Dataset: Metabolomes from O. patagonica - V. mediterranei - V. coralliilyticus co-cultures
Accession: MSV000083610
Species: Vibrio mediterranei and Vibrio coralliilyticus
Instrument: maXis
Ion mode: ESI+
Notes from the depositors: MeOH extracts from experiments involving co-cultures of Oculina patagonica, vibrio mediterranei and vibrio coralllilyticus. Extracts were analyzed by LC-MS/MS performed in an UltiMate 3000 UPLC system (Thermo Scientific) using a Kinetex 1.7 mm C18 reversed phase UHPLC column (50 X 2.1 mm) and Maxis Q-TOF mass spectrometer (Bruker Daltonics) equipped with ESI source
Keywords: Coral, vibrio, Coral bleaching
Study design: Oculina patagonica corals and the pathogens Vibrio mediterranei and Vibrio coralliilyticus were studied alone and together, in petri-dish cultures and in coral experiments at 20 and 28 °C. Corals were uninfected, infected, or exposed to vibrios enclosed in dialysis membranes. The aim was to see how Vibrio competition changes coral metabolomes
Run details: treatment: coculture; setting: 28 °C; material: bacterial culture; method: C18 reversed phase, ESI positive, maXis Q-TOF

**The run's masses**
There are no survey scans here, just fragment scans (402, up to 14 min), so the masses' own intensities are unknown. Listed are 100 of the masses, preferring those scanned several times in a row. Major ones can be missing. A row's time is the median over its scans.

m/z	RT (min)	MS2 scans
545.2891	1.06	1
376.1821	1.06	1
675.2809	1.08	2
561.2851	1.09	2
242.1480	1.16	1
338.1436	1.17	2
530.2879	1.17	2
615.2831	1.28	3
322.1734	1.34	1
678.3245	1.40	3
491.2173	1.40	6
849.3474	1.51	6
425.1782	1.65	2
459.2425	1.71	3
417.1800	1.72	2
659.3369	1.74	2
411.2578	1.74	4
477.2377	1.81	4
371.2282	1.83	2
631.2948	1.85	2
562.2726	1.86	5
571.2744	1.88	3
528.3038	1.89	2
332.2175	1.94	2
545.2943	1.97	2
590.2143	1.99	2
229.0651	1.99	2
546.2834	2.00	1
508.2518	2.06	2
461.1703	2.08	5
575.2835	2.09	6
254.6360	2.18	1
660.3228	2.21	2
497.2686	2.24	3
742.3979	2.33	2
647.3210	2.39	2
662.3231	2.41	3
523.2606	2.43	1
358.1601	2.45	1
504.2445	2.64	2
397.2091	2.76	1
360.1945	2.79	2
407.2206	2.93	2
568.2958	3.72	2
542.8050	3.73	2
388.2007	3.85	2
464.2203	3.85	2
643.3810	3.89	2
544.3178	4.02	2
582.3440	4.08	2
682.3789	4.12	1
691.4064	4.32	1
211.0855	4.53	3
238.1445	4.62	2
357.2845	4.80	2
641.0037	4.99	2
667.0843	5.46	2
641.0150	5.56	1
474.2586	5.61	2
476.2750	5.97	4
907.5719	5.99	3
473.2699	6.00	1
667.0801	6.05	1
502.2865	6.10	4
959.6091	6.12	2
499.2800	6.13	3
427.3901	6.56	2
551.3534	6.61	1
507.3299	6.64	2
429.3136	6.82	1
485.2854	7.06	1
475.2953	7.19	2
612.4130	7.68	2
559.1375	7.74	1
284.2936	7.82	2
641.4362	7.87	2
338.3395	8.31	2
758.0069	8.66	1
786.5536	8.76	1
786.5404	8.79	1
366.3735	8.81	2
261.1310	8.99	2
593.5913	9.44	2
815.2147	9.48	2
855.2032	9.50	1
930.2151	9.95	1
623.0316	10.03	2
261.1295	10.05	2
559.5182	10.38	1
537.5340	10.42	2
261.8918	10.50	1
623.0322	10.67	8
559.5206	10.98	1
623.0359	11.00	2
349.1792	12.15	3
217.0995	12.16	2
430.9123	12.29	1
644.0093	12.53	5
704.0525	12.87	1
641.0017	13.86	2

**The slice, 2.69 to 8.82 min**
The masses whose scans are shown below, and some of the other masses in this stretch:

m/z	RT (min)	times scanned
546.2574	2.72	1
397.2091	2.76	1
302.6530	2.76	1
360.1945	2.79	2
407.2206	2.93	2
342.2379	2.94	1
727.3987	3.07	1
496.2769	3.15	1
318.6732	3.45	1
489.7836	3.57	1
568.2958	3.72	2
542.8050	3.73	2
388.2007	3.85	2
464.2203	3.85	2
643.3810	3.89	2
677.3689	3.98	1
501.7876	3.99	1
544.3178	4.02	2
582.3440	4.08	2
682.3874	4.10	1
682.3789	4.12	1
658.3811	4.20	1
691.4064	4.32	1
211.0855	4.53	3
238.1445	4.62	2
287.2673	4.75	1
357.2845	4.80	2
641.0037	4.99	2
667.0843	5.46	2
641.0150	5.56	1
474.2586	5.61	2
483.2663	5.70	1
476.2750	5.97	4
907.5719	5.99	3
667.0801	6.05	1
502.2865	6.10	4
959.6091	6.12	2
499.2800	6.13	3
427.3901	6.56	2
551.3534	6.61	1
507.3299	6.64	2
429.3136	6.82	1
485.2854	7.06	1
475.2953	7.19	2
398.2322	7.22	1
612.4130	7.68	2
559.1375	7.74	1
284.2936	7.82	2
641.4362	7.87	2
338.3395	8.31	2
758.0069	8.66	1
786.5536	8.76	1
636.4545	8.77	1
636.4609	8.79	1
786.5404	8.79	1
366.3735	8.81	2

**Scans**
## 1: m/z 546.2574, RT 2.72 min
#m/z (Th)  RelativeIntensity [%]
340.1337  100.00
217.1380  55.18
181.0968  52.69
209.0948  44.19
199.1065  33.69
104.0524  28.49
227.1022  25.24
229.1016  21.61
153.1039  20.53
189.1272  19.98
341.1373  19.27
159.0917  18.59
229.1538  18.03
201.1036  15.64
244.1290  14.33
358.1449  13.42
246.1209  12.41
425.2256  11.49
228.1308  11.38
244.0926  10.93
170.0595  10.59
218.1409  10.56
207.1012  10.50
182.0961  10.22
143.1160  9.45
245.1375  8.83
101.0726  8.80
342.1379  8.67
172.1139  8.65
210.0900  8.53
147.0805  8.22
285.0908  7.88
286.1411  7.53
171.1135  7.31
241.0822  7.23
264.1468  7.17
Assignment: Likely formula C23H39N5O8S ([M+H]+, ion C23H40N5O8S+). Class: Polypeptides.
Peak formulas, by exact mass: 340.1337 = C15H22N3O4S+ | 264.1468 = C12H18N5O2+ | 246.1209 = C8H16N5O4+ | 244.1290 = C10H18N3O4+ | 241.0822 = C10H13N2O5+ | 229.1538 = C11H21N2O3+ | 228.1308 = C5H18N5O5+ | 227.1022 = C10H15N2O4+ | 217.1380 = C10H21N2OS+ | 207.1012 = C12H15O3+ | 201.1036 = C12H13N2O+ | 189.1272 = C13H17O+ | 181.0968 = C9H13N2O2+ | 171.1135 = C8H15N2O2+ | 159.0917 = C10H11N2+ | 147.0805 = C10H11O+ | 104.0524 = C4H10NS+

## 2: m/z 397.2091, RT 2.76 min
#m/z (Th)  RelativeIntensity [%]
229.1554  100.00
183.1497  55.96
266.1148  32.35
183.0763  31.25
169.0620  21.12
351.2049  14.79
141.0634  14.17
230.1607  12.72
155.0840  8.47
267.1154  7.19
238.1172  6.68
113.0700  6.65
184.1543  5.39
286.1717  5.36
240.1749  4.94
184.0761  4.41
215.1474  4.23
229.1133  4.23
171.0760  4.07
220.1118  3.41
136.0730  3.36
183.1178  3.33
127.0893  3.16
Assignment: Likely formula C18H28N4O6 ([M+H]+, ion C18H29N4O6+). Class: Polypeptides.
Chance of each structure for C18H28N4O6 [M+H]+: CCC(C)C(NC(=O)C1CCCN1C(=O)CNC(=O)C1CCC(=O)N1)C(=O)O (in silico), p=0.18 | CC(C)CC(NC(=O)C1CCCN1C(=O)CNC(=O)C1CCC(=O)N1)C(=O)O (in silico), p=0.05 | something else, p=0.77
Peak formulas, by exact mass: 351.2049 = C17H27N4O4+ | 266.1148 = C12H16N3O4+ | 240.1749 = C17H22N+ | 238.1172 = C11H16N3O3+ | 229.1554 = C11H21N2O3+ | 229.1133 = C5H17N4O6+ | 184.0761 = C12H10NO+ | 183.1497 = C10H19N2O+ | 183.0763 = C8H11N2O3+ | 171.0760 = C7H11N2O3+ | 169.0620 = C7H9N2O3+ | 113.0700 = C5H9N2O+

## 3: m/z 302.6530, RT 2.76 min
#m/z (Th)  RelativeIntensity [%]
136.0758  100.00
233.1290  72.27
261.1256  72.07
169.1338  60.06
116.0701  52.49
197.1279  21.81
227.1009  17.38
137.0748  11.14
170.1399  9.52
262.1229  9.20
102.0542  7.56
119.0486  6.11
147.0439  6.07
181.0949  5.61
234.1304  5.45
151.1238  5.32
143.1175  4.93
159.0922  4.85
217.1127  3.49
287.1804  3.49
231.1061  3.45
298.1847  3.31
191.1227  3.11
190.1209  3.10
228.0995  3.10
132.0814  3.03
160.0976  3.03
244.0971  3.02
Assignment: Small ions: 102.0542 C4H8NO2+. Formula: undetermined. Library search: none.

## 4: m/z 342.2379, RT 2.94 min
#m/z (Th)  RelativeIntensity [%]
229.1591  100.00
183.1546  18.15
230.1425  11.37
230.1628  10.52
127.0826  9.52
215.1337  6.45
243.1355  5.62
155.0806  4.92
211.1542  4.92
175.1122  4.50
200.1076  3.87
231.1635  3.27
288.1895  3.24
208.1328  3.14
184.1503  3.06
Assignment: [M+H]+ of C17H31N3O4; a weak lead is diprotin A, CCC(C)C(N)C(=O)N1CCCC1C(=O)NC(C(=O)O)C(C)CC or something close to it.
Chance of each structure for C17H31N3O4 [M+H]+: diprotin A, CCC(C)C(N)C(=O)N1CCCC1C(=O)NC(C(=O)O)C(C)CC, p=0.41 | something else, p=0.59
Peak formulas, by exact mass: 243.1355 = C11H19N2O4+ | 229.1591 = C16H21O+ | 175.1122 = C12H15O+ | 155.0806 = C7H11N2O2+

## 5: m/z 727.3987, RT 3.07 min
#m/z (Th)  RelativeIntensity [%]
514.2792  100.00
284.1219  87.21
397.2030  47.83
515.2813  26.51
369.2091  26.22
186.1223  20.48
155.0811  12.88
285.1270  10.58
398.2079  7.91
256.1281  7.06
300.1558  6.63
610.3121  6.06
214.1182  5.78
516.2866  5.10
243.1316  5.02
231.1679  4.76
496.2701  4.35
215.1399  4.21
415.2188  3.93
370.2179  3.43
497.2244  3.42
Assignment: Formula: undetermined. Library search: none.

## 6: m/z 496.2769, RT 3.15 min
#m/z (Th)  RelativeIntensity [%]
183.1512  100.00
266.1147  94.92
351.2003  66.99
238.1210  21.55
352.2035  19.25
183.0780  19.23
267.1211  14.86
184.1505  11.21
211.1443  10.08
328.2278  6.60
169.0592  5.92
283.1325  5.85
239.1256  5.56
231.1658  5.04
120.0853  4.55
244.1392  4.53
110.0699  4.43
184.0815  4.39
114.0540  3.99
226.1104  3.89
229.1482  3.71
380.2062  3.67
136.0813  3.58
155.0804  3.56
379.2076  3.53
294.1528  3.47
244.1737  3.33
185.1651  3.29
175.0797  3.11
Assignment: Likely formula C23H37N5O7 ([M+H]+, ion C23H38N5O7+).
Chance of each structure for C23H37N5O7 [M+H]+: CCC(C)C(NC(=O)C1CCCN1C(=O)CNC(=O)C1CCC(=O)N1)C(=O)NC(C(=O)O)C(C)C (in silico), p=0.15 | CC(C)CC(NC(=O)C1CCCN1C(=O)CNC(=O)C1CCC(=O)N1)C(=O)NC(C(=O)O)C(C)C (in silico), p=0.04 | something else, p=0.81
Peak formulas, by exact mass: 328.2278 = C21H30NO2+ | 266.1147 = C12H16N3O4+ | 244.1392 = C9H18N5O3+ | 211.1443 = C11H19N2O2+ | 183.0780 = C8H11N2O3+

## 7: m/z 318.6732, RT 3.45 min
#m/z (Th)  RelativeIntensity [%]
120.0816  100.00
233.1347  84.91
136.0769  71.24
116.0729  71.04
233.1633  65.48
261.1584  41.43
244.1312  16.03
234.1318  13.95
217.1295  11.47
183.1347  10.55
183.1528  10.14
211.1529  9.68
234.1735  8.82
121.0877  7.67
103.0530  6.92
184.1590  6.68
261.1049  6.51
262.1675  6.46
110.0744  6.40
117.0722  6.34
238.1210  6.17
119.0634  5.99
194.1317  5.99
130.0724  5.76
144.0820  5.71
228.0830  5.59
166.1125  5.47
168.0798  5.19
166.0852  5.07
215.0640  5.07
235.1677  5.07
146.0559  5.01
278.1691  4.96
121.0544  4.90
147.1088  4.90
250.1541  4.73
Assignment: Formula: undetermined. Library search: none.

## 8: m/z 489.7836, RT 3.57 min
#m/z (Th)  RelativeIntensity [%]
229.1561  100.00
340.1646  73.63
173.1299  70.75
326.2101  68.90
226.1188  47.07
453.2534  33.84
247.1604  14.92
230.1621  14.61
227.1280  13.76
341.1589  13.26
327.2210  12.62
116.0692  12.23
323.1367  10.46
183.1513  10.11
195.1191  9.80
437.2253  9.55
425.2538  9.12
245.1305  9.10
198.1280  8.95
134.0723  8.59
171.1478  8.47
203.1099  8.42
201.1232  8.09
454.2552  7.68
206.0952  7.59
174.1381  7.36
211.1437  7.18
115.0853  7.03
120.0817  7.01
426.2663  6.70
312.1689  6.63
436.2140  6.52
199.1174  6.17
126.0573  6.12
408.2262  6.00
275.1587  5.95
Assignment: Small ions: 120.0817 C8H10N+, 115.0853 C5H11N2O+. Formula: undetermined. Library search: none.

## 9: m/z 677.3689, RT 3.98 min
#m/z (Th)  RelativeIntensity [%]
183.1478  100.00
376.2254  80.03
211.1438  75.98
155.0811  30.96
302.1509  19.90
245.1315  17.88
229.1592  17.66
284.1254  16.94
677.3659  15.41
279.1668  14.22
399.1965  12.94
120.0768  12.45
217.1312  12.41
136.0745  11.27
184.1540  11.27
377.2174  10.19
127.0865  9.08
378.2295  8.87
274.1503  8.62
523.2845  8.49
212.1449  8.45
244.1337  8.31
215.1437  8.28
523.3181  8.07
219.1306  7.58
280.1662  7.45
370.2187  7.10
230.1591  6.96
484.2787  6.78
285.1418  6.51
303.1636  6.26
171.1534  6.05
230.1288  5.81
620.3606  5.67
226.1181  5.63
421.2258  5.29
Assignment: Likely formula C36H48N6O7 ([M+H]+, ion C36H49N6O7+). Class: Polypeptides.
Chance of each structure for C36H48N6O7 [M+H]+: CC(C)CC(NC(=O)C1CCCN1C(=O)C(Cc1ccccc1)NC(=O)C1CCCN1C(=O)CN)C(=O)NC(Cc1ccccc1)C(=O)O (in silico), p=0.07 | CCC(C)C(NC(=O)C1CCCN1C(=O)C(Cc1ccccc1)NC(=O)C1CCCN1C(=O)CN)C(=O)NC(Cc1ccccc1)C(=O)O (in silico), p=0.04 | something else, p=0.89
Peak formulas, by exact mass: 677.3659 = precursor | 370.2187 = C26H28NO+ | 303.1636 = C7H23N6O7+ | 302.1509 = C16H20N3O3+ | 285.1418 = C8H21N4O7+ | 284.1254 = C12H18N3O5+ | 280.1662 = C14H22N3O3+ | 279.1668 = C10H23N4O5+ | 274.1503 = C10H20N5O4+ | 245.1315 = C19H17+ | 244.1337 = C15H18NO2+ | 230.1288 = C13H16N3O+ | 229.1592 = C16H21O+ | 226.1181 = C10H16N3O3+ | 215.1437 = C15H19O+ | 211.1438 = C11H19N2O2+ | 155.0811 = C7H11N2O2+ | 127.0865 = C6H11N2O+ | 120.0768 = C3H10N3O2+

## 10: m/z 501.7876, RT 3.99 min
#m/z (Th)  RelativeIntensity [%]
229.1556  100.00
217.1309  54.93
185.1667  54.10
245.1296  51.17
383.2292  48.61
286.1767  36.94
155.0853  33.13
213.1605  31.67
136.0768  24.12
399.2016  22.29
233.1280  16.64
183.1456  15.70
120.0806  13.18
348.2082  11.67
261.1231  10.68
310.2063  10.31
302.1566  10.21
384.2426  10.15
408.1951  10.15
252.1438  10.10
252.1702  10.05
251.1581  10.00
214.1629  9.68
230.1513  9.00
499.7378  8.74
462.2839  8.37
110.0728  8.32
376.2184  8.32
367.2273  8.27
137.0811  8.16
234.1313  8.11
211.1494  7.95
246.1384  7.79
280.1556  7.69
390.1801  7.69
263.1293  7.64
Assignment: Small ions: 136.0768 C8H10NO+, 120.0806 C8H10N+. Often a marker: 136.0768 (tyrosine immonium); isomers are possible. Formula: undetermined. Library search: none.

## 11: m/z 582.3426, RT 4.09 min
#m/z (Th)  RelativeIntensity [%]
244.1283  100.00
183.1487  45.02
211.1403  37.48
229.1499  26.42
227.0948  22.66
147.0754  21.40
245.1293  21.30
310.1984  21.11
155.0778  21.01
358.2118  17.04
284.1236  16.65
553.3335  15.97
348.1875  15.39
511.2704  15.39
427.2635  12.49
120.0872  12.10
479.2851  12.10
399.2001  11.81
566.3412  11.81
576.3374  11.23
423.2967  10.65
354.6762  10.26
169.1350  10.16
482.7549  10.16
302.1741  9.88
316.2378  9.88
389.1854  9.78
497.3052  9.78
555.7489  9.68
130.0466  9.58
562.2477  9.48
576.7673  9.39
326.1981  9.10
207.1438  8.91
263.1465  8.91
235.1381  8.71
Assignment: Small ions: 169.1350 C9H17N2O+, 147.0754 C5H11N2O3+. Formula: undetermined. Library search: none.

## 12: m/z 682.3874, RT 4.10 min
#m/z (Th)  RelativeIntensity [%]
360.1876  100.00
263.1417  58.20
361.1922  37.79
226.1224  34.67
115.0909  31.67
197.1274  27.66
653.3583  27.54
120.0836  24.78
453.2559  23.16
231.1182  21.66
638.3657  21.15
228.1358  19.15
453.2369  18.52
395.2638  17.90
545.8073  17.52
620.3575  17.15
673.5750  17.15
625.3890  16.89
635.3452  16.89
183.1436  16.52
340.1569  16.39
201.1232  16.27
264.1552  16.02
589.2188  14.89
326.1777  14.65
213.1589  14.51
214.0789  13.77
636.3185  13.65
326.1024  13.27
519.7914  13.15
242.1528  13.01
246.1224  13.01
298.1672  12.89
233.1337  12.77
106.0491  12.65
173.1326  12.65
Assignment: Small ions: 173.1326 C13H17+, 106.0491 C3H8NO3+. Formula: undetermined. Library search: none.

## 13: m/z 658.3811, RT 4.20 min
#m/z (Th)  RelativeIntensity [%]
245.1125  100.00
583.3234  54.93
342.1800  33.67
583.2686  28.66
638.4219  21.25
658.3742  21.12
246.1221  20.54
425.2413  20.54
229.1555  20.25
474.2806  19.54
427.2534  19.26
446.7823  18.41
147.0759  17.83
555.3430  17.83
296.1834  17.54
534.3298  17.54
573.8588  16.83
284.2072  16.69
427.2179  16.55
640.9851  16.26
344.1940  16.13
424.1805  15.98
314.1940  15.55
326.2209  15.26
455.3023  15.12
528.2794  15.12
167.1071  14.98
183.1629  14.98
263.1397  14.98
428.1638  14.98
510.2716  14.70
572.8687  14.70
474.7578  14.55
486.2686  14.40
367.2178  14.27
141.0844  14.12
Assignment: Mass differences fit C8H13NO5 to 455.3023. Small ions: 147.0759 C5H11N2O3+. Formula: undetermined. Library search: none.

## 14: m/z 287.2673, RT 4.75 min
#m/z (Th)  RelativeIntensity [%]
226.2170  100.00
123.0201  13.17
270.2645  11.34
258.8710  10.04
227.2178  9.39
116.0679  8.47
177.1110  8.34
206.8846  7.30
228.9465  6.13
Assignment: Formula candidates: C16H35N2O2+, score 0.16. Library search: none.

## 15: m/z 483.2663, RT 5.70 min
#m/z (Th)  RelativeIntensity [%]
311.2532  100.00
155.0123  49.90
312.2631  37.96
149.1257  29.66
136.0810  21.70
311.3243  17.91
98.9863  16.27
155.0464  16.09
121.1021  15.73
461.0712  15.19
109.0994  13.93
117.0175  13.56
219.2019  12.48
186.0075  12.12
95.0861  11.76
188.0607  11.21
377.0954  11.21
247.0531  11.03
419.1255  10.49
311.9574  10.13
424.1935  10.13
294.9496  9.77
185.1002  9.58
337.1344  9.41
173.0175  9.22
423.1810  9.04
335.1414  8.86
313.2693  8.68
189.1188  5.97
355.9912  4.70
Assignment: Mass differences fit C3H9N to 424.1935. Small ions: 121.1021 C9H13+, 95.0861 C7H11+. Formula: undetermined. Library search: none.

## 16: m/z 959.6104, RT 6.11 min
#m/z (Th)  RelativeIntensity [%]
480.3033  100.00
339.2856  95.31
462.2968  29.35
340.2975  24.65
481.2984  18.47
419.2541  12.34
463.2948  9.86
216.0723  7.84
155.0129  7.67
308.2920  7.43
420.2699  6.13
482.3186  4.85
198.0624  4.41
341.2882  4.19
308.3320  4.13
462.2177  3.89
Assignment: Ion formula C46H93N2O14P2+; adduct and structure open. Class: Glycerophospholipids.
Peak formulas, by exact mass: 308.3320 = C21H42N+ | 216.0723 = C5H14NO8+ | 198.0624 = C5H12NO7+

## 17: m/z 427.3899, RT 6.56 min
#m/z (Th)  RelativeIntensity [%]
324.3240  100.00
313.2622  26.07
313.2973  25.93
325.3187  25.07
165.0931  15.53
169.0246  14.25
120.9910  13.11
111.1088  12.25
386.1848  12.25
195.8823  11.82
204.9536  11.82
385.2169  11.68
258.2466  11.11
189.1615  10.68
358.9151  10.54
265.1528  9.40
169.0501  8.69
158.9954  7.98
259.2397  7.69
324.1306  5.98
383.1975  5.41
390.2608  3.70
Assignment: Likely formula C25H50N2O3 ([M+H]+, ion C25H51N2O3+).
Chance of each structure for C25H50N2O3 [M+H]+: carboxymethyl-dimethyl-[3-(octadecanoylamino)propyl]azanium, CCCCCCCCCCCCCCCCCC(=O)NCCC[N+](C)(C)CC(=O)[O-], p=0.46 | CC(C)CCCCCCCCCCCCCCC(=O)NCCC[N+](C)(C)CC(=O)[O-], p=0.06 | something else, p=0.48
Peak formulas, by exact mass: 324.3240 = C21H42NO+ | 259.2397 = C14H31N2O2+ | 189.1615 = C9H21N2O2+

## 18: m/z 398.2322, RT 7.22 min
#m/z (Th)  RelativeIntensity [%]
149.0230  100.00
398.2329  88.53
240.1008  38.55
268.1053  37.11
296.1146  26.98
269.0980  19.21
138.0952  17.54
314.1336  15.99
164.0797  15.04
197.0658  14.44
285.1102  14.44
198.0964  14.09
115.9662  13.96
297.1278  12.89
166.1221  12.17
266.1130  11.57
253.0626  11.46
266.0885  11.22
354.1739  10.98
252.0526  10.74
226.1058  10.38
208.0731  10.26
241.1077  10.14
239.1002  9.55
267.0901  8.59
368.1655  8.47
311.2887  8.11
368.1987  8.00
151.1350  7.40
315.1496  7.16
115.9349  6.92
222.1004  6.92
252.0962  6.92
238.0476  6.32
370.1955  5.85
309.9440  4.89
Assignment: Tentatively Diethylamino hydroxybenzoyl hexyl benzoate, CCCCCCOC(=O)c1ccccc1C(=O)c1ccc(N(CC)CC)cc1O (C24H31NO4, [M+H]+).

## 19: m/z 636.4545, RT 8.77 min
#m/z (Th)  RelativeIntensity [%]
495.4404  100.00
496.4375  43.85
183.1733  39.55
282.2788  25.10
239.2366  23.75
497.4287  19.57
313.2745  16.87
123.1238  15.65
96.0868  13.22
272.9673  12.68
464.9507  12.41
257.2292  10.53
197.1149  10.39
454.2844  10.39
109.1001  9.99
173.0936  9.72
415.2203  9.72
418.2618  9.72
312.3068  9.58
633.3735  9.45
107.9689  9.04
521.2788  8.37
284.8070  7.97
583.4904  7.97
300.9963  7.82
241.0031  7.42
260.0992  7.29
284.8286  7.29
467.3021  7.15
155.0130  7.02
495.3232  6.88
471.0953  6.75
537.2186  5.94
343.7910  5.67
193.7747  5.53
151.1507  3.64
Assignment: Likely formula C33H66NO8P ([M+H]+, ion C33H67NO8P+). Class: Glycerophospholipids.
Peak formulas, by exact mass: 496.4375 = C30H58NO4+ | 495.4404 = C31H59O4+ | 313.2745 = C19H37O3+ | 282.2788 = C18H36NO+ | 239.2366 = C16H31O+ | 183.1733 = C12H23O+ | 109.1001 = C8H13+

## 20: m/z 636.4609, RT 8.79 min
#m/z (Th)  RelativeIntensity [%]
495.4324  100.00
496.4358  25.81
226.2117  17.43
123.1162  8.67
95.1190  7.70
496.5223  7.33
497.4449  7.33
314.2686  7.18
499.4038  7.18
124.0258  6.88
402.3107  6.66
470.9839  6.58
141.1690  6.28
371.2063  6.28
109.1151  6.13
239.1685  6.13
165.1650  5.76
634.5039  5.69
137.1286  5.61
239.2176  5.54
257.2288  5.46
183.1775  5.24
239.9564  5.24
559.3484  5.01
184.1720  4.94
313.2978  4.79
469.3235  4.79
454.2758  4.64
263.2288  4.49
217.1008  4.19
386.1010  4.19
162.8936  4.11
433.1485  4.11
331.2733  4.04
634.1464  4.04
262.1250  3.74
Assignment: Ion formula C33H67NO8P+; adduct and structure open.
Peak formulas, by exact mass: 402.3107 = C22H45NO3P+ | 314.2686 = C18H36NO3+ | 257.2288 = C19H29+ | 165.1650 = C12H21+ | 123.1162 = C9H15+

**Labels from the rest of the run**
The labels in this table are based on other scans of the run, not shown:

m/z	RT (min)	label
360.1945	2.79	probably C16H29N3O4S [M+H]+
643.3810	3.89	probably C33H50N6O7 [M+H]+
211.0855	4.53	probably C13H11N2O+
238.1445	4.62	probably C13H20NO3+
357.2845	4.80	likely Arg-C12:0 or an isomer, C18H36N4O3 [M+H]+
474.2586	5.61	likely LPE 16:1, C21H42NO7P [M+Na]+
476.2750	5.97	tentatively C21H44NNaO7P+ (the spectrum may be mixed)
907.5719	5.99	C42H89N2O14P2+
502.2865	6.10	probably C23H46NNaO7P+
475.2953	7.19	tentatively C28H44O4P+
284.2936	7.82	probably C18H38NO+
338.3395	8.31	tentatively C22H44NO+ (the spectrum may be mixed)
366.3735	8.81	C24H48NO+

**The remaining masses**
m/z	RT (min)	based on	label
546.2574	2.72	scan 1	probably C23H39N5O8S [M+H]+
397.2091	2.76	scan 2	probably C18H28N4O6 [M+H]+
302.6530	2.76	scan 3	unassigned
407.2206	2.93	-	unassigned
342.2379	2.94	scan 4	tentatively diprotin A or an isomer, C17H31N3O4 [M+H]+
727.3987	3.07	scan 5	unassigned
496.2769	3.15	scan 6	probably C23H37N5O7 [M+H]+
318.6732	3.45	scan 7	unassigned
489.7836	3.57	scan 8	unassigned
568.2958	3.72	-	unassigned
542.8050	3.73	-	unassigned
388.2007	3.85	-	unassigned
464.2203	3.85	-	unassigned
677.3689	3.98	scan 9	probably C36H48N6O7 [M+H]+
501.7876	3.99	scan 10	unassigned
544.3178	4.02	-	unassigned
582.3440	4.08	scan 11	unassigned
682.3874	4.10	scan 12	unassigned
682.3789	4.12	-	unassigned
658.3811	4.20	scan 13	unassigned
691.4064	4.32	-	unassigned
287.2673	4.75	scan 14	unassigned
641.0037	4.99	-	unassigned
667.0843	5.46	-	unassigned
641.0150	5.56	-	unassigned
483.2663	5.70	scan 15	unassigned
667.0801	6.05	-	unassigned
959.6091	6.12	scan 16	C46H93N2O14P2+
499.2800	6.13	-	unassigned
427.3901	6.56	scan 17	probably C25H50N2O3 [M+H]+
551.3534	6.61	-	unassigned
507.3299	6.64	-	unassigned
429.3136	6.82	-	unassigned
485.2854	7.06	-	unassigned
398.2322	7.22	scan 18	tentatively Diethylamino hydroxybenzoyl hexyl benzoate, C24H31NO4 [M+H]+
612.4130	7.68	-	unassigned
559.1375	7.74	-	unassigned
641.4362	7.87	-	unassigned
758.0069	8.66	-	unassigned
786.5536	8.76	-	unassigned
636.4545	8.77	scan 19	probably C33H66NO8P [M+H]+
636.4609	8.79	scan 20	C33H67NO8P+
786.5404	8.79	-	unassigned